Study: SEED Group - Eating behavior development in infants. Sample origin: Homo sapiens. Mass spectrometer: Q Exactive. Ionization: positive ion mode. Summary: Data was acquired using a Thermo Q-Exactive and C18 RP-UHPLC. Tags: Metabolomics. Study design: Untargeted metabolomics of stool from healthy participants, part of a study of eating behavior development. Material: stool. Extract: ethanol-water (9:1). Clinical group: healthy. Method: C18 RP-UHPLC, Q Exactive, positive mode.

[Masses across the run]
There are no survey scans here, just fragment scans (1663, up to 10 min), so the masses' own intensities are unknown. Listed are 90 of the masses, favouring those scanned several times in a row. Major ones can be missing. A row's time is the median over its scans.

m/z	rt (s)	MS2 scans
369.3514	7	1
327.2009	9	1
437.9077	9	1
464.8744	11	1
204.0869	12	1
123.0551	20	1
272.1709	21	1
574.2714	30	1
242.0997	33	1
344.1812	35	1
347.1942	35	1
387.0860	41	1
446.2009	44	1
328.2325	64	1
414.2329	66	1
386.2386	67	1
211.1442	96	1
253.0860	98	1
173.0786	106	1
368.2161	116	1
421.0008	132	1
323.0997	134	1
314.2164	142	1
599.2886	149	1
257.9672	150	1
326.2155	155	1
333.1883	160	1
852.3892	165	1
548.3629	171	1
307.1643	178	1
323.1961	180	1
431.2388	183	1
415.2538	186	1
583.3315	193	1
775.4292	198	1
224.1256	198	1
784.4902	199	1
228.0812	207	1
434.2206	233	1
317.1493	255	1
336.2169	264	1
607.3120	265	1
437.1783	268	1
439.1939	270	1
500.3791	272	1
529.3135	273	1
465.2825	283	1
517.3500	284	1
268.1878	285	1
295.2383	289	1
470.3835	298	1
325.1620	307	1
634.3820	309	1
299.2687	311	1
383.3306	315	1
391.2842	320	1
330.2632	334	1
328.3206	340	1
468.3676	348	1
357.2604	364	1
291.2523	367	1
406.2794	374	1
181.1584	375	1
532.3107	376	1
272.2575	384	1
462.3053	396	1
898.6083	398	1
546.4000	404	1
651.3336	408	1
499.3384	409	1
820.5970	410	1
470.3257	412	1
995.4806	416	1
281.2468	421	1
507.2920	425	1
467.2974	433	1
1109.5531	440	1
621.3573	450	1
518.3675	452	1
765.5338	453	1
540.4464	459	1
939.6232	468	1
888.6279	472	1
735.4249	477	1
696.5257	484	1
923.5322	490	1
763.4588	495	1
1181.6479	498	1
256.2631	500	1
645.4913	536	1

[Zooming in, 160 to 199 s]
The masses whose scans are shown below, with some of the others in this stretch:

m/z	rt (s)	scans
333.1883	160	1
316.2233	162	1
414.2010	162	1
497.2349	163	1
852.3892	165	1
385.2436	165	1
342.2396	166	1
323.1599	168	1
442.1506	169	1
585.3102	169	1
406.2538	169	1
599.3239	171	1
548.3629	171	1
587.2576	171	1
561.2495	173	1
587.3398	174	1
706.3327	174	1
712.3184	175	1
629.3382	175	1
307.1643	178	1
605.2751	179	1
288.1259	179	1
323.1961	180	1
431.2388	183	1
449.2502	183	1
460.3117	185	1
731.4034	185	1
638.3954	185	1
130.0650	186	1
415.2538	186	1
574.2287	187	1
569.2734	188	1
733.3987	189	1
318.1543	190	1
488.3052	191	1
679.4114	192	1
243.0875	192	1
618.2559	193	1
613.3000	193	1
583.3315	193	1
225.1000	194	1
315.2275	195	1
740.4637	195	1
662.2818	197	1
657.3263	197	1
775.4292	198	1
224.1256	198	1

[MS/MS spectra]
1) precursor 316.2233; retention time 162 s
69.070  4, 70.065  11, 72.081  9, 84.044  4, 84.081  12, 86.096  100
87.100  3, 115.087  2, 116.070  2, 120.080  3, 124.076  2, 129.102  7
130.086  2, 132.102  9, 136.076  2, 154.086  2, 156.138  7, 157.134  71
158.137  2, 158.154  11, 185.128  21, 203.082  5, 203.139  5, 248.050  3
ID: C15H30N3O4+; most likely C15H29N3O4 as [M+H]+. No structure assigned.
Candidates for C15H29N3O4 [M+H]+, with the chance of each:
- Ala-Ile-Ile, CCC(C)C(NC(=O)C(NC(=O)C(C)N)C(C)CC)C(=O)O (0.08)
- Ala-Ile-Leu, CCC(C)C(NC(=O)C(C)N)C(=O)NC(CC(C)C)C(=O)O (0.06)
- Ala-Leu-Ile, CCC(C)C(NC(=O)C(CC(C)C)NC(=O)C(C)N)C(=O)O (0.05)
- Ala-Leu-Leu, CC(C)CC(NC(=O)C(CC(C)C)NC(=O)C(C)N)C(=O)O (0.03)
- other (0.78)
Annotated peaks:
- 69.070 C5H9+
- 70.065 C4H8N+
- 72.081 C4H10N+
- 84.044 C4H6NO+
- 84.081 C5H10N+
- 86.096 C5H12N+
- 129.102 C6H13N2O+ (C9H17NO3 lost)
- 132.102 C6H14NO2+ (C9H16N2O2 lost)
- 156.138 C9H18NO+ (C6H12N2O3 lost)
- 157.134 C8H17N2O+ (C7H13NO3 lost)
- 158.154 C9H20NO+ (C6H10N2O3 lost)
- 185.128 C9H17N2O2+ (C6H13NO2 lost)
- 203.139 C9H19N2O3+ (C6H11NO lost)

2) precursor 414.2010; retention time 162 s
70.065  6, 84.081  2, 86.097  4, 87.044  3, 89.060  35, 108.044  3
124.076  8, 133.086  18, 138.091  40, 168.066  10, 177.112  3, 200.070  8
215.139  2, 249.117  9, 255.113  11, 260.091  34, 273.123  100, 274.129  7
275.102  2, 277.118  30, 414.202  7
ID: Fragments with one fitting formula: 168.066 C8H10NO3+, 138.091 C8H12NO+, 124.076 C7H10NO+, 89.060 C4H9O2+, 70.065 C4H8N+.

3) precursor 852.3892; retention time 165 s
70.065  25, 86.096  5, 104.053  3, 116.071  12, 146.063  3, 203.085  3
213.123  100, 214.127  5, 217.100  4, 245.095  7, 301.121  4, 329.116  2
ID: Fragments with one fitting formula: 116.071 C5H10NO2+, 70.065 C4H8N+.

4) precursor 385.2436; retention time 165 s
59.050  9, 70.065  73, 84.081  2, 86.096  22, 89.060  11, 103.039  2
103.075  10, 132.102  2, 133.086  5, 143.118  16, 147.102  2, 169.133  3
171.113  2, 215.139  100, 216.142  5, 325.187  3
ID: C18H33N4O5+; most likely C18H32N4O5 as [M+H]+. No structure assigned. Likely class: Polypeptides.
Candidates for C18H32N4O5 [M+H]+, with the chance of each:
- CCC(C)C(NC(=O)CN)C(=O)N1CCCC1C(=O)NC(C(=O)O)C(C)C (in silico) (0.13)
- CC(C)CC(NC(=O)CN)C(=O)N1CCCC1C(=O)NC(C(=O)O)C(C)C (in silico) (0.05)
- other (0.82)
Annotated peaks:
- 59.050 C3H7O+
- 70.065 C4H8N+
- 86.096 C5H12N+
- 103.075 C5H11O2+
- 143.118 C7H15N2O+
- 215.139 C10H19N2O3+ (C8H14N2O2 lost)

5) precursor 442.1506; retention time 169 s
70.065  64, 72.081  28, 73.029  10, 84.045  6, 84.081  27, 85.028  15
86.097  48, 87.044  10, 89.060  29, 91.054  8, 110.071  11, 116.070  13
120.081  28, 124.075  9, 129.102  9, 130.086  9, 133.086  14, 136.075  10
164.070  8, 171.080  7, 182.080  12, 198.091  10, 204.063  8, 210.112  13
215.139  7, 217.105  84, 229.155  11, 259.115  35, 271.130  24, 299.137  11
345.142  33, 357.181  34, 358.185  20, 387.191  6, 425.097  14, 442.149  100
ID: Fragments with one fitting formula: 130.086 C6H12NO2+, 129.102 C6H13N2O+, 124.075 C7H10NO+, 120.081 C8H10N+, 116.070 C5H10NO2+, 110.071 C5H8N3+, 91.054 C7H7+, 89.060 C4H9O2+, 87.044 C4H7O2+, 86.097 C5H12N+, 85.028 C4H5O2+, 84.081 C5H10N+, 84.045 C4H6NO+, 73.029 C3H5O2+, 72.081 C4H10N+, 70.065 C4H8N+.

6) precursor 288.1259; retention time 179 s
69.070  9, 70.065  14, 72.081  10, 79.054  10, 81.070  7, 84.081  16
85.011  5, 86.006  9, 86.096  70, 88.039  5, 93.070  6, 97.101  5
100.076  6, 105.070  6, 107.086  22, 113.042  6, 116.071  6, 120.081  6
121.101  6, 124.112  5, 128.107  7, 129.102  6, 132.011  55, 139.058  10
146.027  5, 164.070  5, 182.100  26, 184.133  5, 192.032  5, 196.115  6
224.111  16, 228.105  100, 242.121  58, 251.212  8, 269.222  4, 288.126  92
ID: C13H22NO4S+; most likely C13H21NO4S as [M+H]+. No structure assigned. Likely class: Carboxylic acids and derivatives.
Annotated peaks:
- 69.070 C5H9+
- 70.065 C4H8N+
- 72.081 C4H10N+
- 79.054 C6H7+
- 81.070 C6H9+
- 84.081 C5H10N+
- 85.011 C4H5S+
- 86.006 C3H4NS+
- 86.096 C5H12N+
- 88.039 C3H6NO2+
- 93.070 C7H9+ (C6H13NO4S lost)
- 97.101 C7H13+ (C6H9NO4S lost)
- 100.076 C5H10NO+ (C8H12O3S lost)
- 105.070 C8H9+ (C5H13NO4S lost)
- 107.086 C8H11+ (C5H11NO4S lost)
- 113.042 C6H9S+ (C7H13NO4 lost)
- 116.071 C5H10NO2+ (C8H12O2S lost)
- 120.081 C8H10N+ (C5H12O4S lost)
- 124.112 C8H14N+ (C5H8O4S lost)
- 128.107 C7H14NO+ (C6H8O3S lost)
- 132.011 C4H6NO2S+ (C9H16O2 lost)
- 139.058 C8H11S+ (C5H11NO4 lost)
- 146.027 C5H8NO2S+ (C8H14O2 lost)
- 164.070 C9H10NO2+
- 182.100 C10H16NS+ (C3H6O4 lost)
- 184.133 C10H18NO2+ (C3H4O2S lost)
- 192.032 C6H10NO4S+ (C7H12 lost)
- 196.115 C11H18NS+ (C2H4O4 lost)
- 224.111 C12H18NOS+ (CH2O2 + H2O lost)
- 228.105 C11H18NO2S+ (C2H4O2 lost)
- 242.121 C12H20NO2S+ (CH2O2 lost)
- 288.126 C13H22NO4S+ (precursor)

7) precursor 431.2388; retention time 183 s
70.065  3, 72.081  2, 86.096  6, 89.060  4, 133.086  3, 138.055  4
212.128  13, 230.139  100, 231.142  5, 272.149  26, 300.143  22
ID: Best ion formula, uncertain: C20H35N2O8+.
Annotated peaks:
- 86.096 C5H12N+
- 89.060 C4H9O2+
- 138.055 C7H8NO2+
- 212.128 C11H18NO3+
- 230.139 C11H20NO4+
- 272.149 C13H22NO5+ (C7H13NO3 lost)
- 300.143 C14H22NO6+ (C6H13NO2 lost)

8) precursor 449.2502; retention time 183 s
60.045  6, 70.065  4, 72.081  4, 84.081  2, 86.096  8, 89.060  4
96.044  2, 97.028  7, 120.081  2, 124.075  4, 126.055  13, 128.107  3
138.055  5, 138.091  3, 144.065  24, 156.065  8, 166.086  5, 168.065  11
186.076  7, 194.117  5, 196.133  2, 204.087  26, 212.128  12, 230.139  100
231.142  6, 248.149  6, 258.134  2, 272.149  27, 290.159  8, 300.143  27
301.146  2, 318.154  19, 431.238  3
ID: C20H37N2O9+; most likely C20H36N2O9 as [M+H]+. No structure assigned. Likely class: Carboxylic acids and derivatives.
Annotated peaks:
- 60.045 C2H6NO+
- 86.096 C5H12N+
- 97.028 C5H5O2+
- 126.055 C6H8NO2+
- 138.055 C7H8NO2+
- 144.065 C6H10NO3+
- 156.065 C7H10NO3+
- 166.086 C9H12NO2+
- 168.065 C8H10NO3+
- 186.076 C8H12NO4+
- 194.117 C11H16NO2+
- 204.087 C8H14NO5+
- 212.128 C11H18NO3+
- 230.139 C11H20NO4+
- 248.149 C11H22NO5+
- 272.149 C13H22NO5+ (C7H15NO4 lost)
- 290.159 C13H24NO6+ (C7H13NO3 lost)
- 300.143 C14H22NO6+ (C6H15NO3 lost)
- 318.154 C14H24NO7+ (C6H13NO2 lost)

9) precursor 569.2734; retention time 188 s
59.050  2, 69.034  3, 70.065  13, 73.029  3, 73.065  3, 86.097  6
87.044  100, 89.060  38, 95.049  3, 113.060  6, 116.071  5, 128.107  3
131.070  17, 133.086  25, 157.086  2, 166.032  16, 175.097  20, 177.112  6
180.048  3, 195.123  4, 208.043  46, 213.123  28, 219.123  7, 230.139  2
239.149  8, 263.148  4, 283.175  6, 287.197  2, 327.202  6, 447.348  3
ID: Fragments with one fitting formula: 131.070 C6H11O3+, 113.060 C6H9O2+, 89.060 C4H9O2+, 87.044 C4H7O2+, 86.097 C5H12N+, 70.065 C4H8N+.

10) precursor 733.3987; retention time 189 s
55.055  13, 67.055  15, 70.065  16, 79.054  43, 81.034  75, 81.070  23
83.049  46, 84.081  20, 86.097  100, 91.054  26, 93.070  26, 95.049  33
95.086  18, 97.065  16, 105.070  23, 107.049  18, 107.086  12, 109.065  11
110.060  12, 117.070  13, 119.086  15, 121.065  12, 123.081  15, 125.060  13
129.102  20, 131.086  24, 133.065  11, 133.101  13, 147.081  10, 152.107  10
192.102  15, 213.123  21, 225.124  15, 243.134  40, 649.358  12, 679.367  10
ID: Neutral losses: 3 H2O to 679.367. Fragments with one fitting formula: 152.107 C9H14NO+, 131.086 C10H11+, 129.102 C6H13N2O+, 125.060 C7H9O2+, 123.081 C8H11O+, 121.065 C8H9O+, 119.086 C9H11+, 117.070 C9H9+, 110.060 C6H8NO+, 109.065 C7H9O+, 107.086 C8H11+, 107.049 C7H7O+, 105.070 C8H9+, 97.065 C6H9O+, 95.086 C7H11+, 95.049 C6H7O+, 93.070 C7H9+, 91.054 C7H7+, 86.097 C5H12N+, 84.081 C5H10N+, 83.049 C5H7O+, 81.070 C6H9+, 81.034 C5H5O+, 79.054 C6H7+, 70.065 C4H8N+, 67.055 C5H7+, 55.055 C4H7+.

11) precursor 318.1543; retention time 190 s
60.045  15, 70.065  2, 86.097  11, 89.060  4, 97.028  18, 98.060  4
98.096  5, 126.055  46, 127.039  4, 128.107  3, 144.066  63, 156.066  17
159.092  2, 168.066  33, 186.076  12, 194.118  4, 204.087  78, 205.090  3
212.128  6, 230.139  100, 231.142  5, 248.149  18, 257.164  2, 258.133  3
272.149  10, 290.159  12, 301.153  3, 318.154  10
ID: Composition C14H24NO7+; not identified further.
Annotated peaks:
- 60.045 C2H6NO+
- 86.097 C5H12N+
- 97.028 C5H5O2+
- 98.096 C6H12N+
- 126.055 C6H8NO2+ (C8H16O5 lost)
- 144.066 C6H10NO3+ (C8H14O4 lost)
- 156.066 C7H10NO3+ (C7H14O4 lost)
- 168.066 C8H10NO3+ (C6H14O4 lost)
- 186.076 C8H12NO4+ (C6H12O3 lost)
- 194.118 C11H16NO2+ (C3H8O5 lost)
- 204.087 C8H14NO5+ (C6H10O2 lost)
- 212.128 C11H18NO3+ (C3H6O4 lost)
- 230.139 C11H20NO4+ (C3H4O3 lost)
- 248.149 C11H22NO5+ (C3H2O2 lost)
- 272.149 C13H22NO5+ (CH2O2 lost)
- 290.159 C13H24NO6+ (CO lost)
- 318.154 C14H24NO7+ (precursor)

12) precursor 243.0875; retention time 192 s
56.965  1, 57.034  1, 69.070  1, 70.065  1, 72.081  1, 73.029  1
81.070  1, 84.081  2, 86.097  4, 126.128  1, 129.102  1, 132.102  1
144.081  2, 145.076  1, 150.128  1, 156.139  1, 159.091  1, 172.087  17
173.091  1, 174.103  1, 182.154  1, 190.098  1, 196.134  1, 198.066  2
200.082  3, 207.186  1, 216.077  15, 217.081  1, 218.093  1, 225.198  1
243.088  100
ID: Level 3: C12H10N4O2 | [M+H]+ | lumichrome or isomer | c12cc(C)c(C)cc1nc1c(=O)[nH]c(=O)[nH]c1n2.
Annotated peaks:
- 145.076 C9H9N2+ (C3H2N2O2 lost)
- 172.087 C10H10N3+ (C2HNO2 lost)
- 198.066 C11H8N3O+ (CH3NO lost)
- 200.082 C11H10N3O+ (HNCO lost)
- 216.077 C11H10N3O2+ (HCN lost)
- 243.088 C12H11N4O2+ (precursor)

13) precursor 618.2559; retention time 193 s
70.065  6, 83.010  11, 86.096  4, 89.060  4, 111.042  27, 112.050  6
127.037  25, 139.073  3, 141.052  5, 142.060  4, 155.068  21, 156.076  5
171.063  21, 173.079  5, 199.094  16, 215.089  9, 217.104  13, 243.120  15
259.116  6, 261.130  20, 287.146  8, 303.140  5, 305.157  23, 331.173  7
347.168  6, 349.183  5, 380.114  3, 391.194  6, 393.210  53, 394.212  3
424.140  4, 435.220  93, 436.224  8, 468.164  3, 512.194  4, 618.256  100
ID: Best ion formula, uncertain: C32H36N5O8+. Another ion of the same compound would help confirm this.

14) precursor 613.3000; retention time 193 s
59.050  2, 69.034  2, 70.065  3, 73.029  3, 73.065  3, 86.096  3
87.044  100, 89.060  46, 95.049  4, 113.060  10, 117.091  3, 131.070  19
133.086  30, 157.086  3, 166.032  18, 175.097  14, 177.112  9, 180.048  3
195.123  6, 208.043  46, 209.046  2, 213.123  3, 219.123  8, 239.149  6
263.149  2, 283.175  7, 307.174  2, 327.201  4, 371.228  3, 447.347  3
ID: Best ion formula, uncertain: C34H45O10+.
Annotated peaks:
- 87.044 C4H7O2+
- 113.060 C6H9O2+
- 131.070 C6H11O3+
- 175.097 C8H15O4+
- 195.123 C8H19O5+
- 219.123 C10H19O5+
- 239.149 C10H23O6+
- 283.175 C12H27O7+
- 327.201 C14H31O8+

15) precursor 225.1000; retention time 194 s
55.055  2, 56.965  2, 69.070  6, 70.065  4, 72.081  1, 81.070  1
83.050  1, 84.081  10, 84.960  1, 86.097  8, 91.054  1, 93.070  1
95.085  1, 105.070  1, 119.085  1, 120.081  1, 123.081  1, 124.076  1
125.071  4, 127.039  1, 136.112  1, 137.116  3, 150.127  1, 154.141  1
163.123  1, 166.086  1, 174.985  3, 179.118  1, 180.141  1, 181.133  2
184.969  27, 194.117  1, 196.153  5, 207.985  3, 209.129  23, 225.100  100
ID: Best ion formula, uncertain: C9H18KN2O2+. Another ion of the same compound would help confirm this.

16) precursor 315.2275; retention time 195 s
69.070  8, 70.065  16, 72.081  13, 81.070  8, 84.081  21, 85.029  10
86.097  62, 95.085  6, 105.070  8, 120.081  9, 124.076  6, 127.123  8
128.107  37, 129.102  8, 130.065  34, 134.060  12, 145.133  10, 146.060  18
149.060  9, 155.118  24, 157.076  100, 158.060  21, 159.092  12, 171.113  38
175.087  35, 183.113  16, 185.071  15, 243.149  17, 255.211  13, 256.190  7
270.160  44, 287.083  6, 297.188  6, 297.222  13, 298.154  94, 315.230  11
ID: C16H31N2O4+; most likely C16H30N2O4 as [M+H]+. No structure assigned. A better scan would help confirm this.
Candidates for C16H30N2O4 [M+H]+, with the chance of each:
- CC(=O)NCCCCCNC(=O)CCCCCCCC(=O)O (in silico) (0.20)
- other (0.80)
Annotated peaks:
- 69.070 C5H9+
- 70.065 C4H8N+
- 72.081 C4H10N+
- 81.070 C6H9+
- 84.081 C5H10N+
- 85.029 C4H5O2+
- 86.097 C5H12N+
- 95.085 C7H11+
- 105.070 C8H9+
- 120.081 C8H10N+
- 124.076 C7H10NO+ (C9H21NO3 lost)
- 127.123 C7H15N2+ (C9H16O4 lost)
- 128.107 C7H14NO+ (C9H17NO3 lost)
- 129.102 C6H13N2O+ (C10H18O3 lost)
- 130.065 C9H8N+
- 134.060 C8H8NO+
- 145.133 C7H17N2O+ (C9H14O3 lost)
- 146.060 C9H8NO+
- 149.060 C9H9O2+
- 155.118 C8H15N2O+ (C8H16O3 lost)
- 157.076 C10H9N2+
- 158.060 C10H8NO+
- 159.092 C10H11N2+
- 171.113 C8H15N2O2+ (C8H16O2 lost)
- 183.113 C9H15N2O2+ (C7H16O2 lost)
- 256.190 C14H26NO3+ (C2H5NO lost)
- 315.230 C16H31N2O4+ (precursor)

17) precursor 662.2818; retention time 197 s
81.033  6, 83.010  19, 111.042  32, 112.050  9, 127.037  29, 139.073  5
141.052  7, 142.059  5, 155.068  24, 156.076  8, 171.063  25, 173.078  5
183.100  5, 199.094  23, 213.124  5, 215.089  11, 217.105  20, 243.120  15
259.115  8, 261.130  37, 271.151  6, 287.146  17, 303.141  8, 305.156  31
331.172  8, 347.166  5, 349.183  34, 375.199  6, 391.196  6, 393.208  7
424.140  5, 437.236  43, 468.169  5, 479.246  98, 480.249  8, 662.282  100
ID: Fragments with one fitting formula: 156.076 C6H10N3O2+, 112.050 C4H6N3O+, 81.033 C5H5O+.

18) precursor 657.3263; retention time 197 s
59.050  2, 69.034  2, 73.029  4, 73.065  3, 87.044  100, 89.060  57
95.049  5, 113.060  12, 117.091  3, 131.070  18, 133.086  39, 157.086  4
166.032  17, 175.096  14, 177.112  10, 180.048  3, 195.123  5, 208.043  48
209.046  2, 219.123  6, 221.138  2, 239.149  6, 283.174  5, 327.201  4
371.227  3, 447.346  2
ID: Fragments with one fitting formula: 131.070 C6H11O3+, 113.060 C6H9O2+, 89.060 C4H9O2+, 87.044 C4H7O2+.

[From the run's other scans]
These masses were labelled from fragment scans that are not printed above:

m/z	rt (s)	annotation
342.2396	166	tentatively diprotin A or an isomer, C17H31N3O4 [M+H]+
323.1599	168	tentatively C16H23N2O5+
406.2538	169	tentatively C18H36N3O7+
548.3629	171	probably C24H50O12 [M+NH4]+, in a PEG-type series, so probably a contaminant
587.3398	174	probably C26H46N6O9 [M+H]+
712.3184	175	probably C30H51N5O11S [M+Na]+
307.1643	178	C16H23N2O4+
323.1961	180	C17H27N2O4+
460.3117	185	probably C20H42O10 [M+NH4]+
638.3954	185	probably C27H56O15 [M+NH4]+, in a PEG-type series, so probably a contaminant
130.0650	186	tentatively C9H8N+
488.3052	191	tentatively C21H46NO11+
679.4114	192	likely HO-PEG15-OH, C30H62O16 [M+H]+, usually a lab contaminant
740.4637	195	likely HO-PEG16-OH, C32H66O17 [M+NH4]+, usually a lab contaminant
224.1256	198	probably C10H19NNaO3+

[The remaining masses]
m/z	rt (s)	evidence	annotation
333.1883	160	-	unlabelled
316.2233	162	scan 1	probably C15H29N3O4 [M+H]+
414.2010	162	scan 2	unlabelled
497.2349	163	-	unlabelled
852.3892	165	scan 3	unlabelled
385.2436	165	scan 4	probably C18H32N4O5 [M+H]+
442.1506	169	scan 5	unlabelled
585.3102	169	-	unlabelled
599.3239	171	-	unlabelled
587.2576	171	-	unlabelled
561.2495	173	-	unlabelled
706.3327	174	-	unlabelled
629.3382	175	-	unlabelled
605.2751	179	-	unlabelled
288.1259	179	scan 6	probably C13H21NO4S [M+H]+
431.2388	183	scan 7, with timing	probably [M+H-H2O]+ of the molecule that gives 449.2502 (C20H36N2O9)
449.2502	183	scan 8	probably C20H36N2O9 [M+H]+
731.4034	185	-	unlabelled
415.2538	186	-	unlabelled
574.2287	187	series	likely an ethoxylated polymer, one of a series with steps of C2H4O
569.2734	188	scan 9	unlabelled
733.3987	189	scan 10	unlabelled
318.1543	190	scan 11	C14H24NO7+
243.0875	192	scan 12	tentatively lumichrome or an isomer, C12H10N4O2 [M+H]+
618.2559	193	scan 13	tentatively C32H36N5O8+
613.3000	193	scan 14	tentatively C34H45O10+
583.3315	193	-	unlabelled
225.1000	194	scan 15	tentatively C9H18KN2O2+
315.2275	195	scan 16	probably C16H30N2O4 [M+H]+
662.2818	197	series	likely an ethoxylated polymer, one of a series with steps of C2H4O
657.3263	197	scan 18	unlabelled
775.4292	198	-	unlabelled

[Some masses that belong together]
- At 183 s, 2 masses probably come from one molecule, C20H36N2O9: 449.2502 [M+H]+ and 431.2388 [M+H-H2O]+.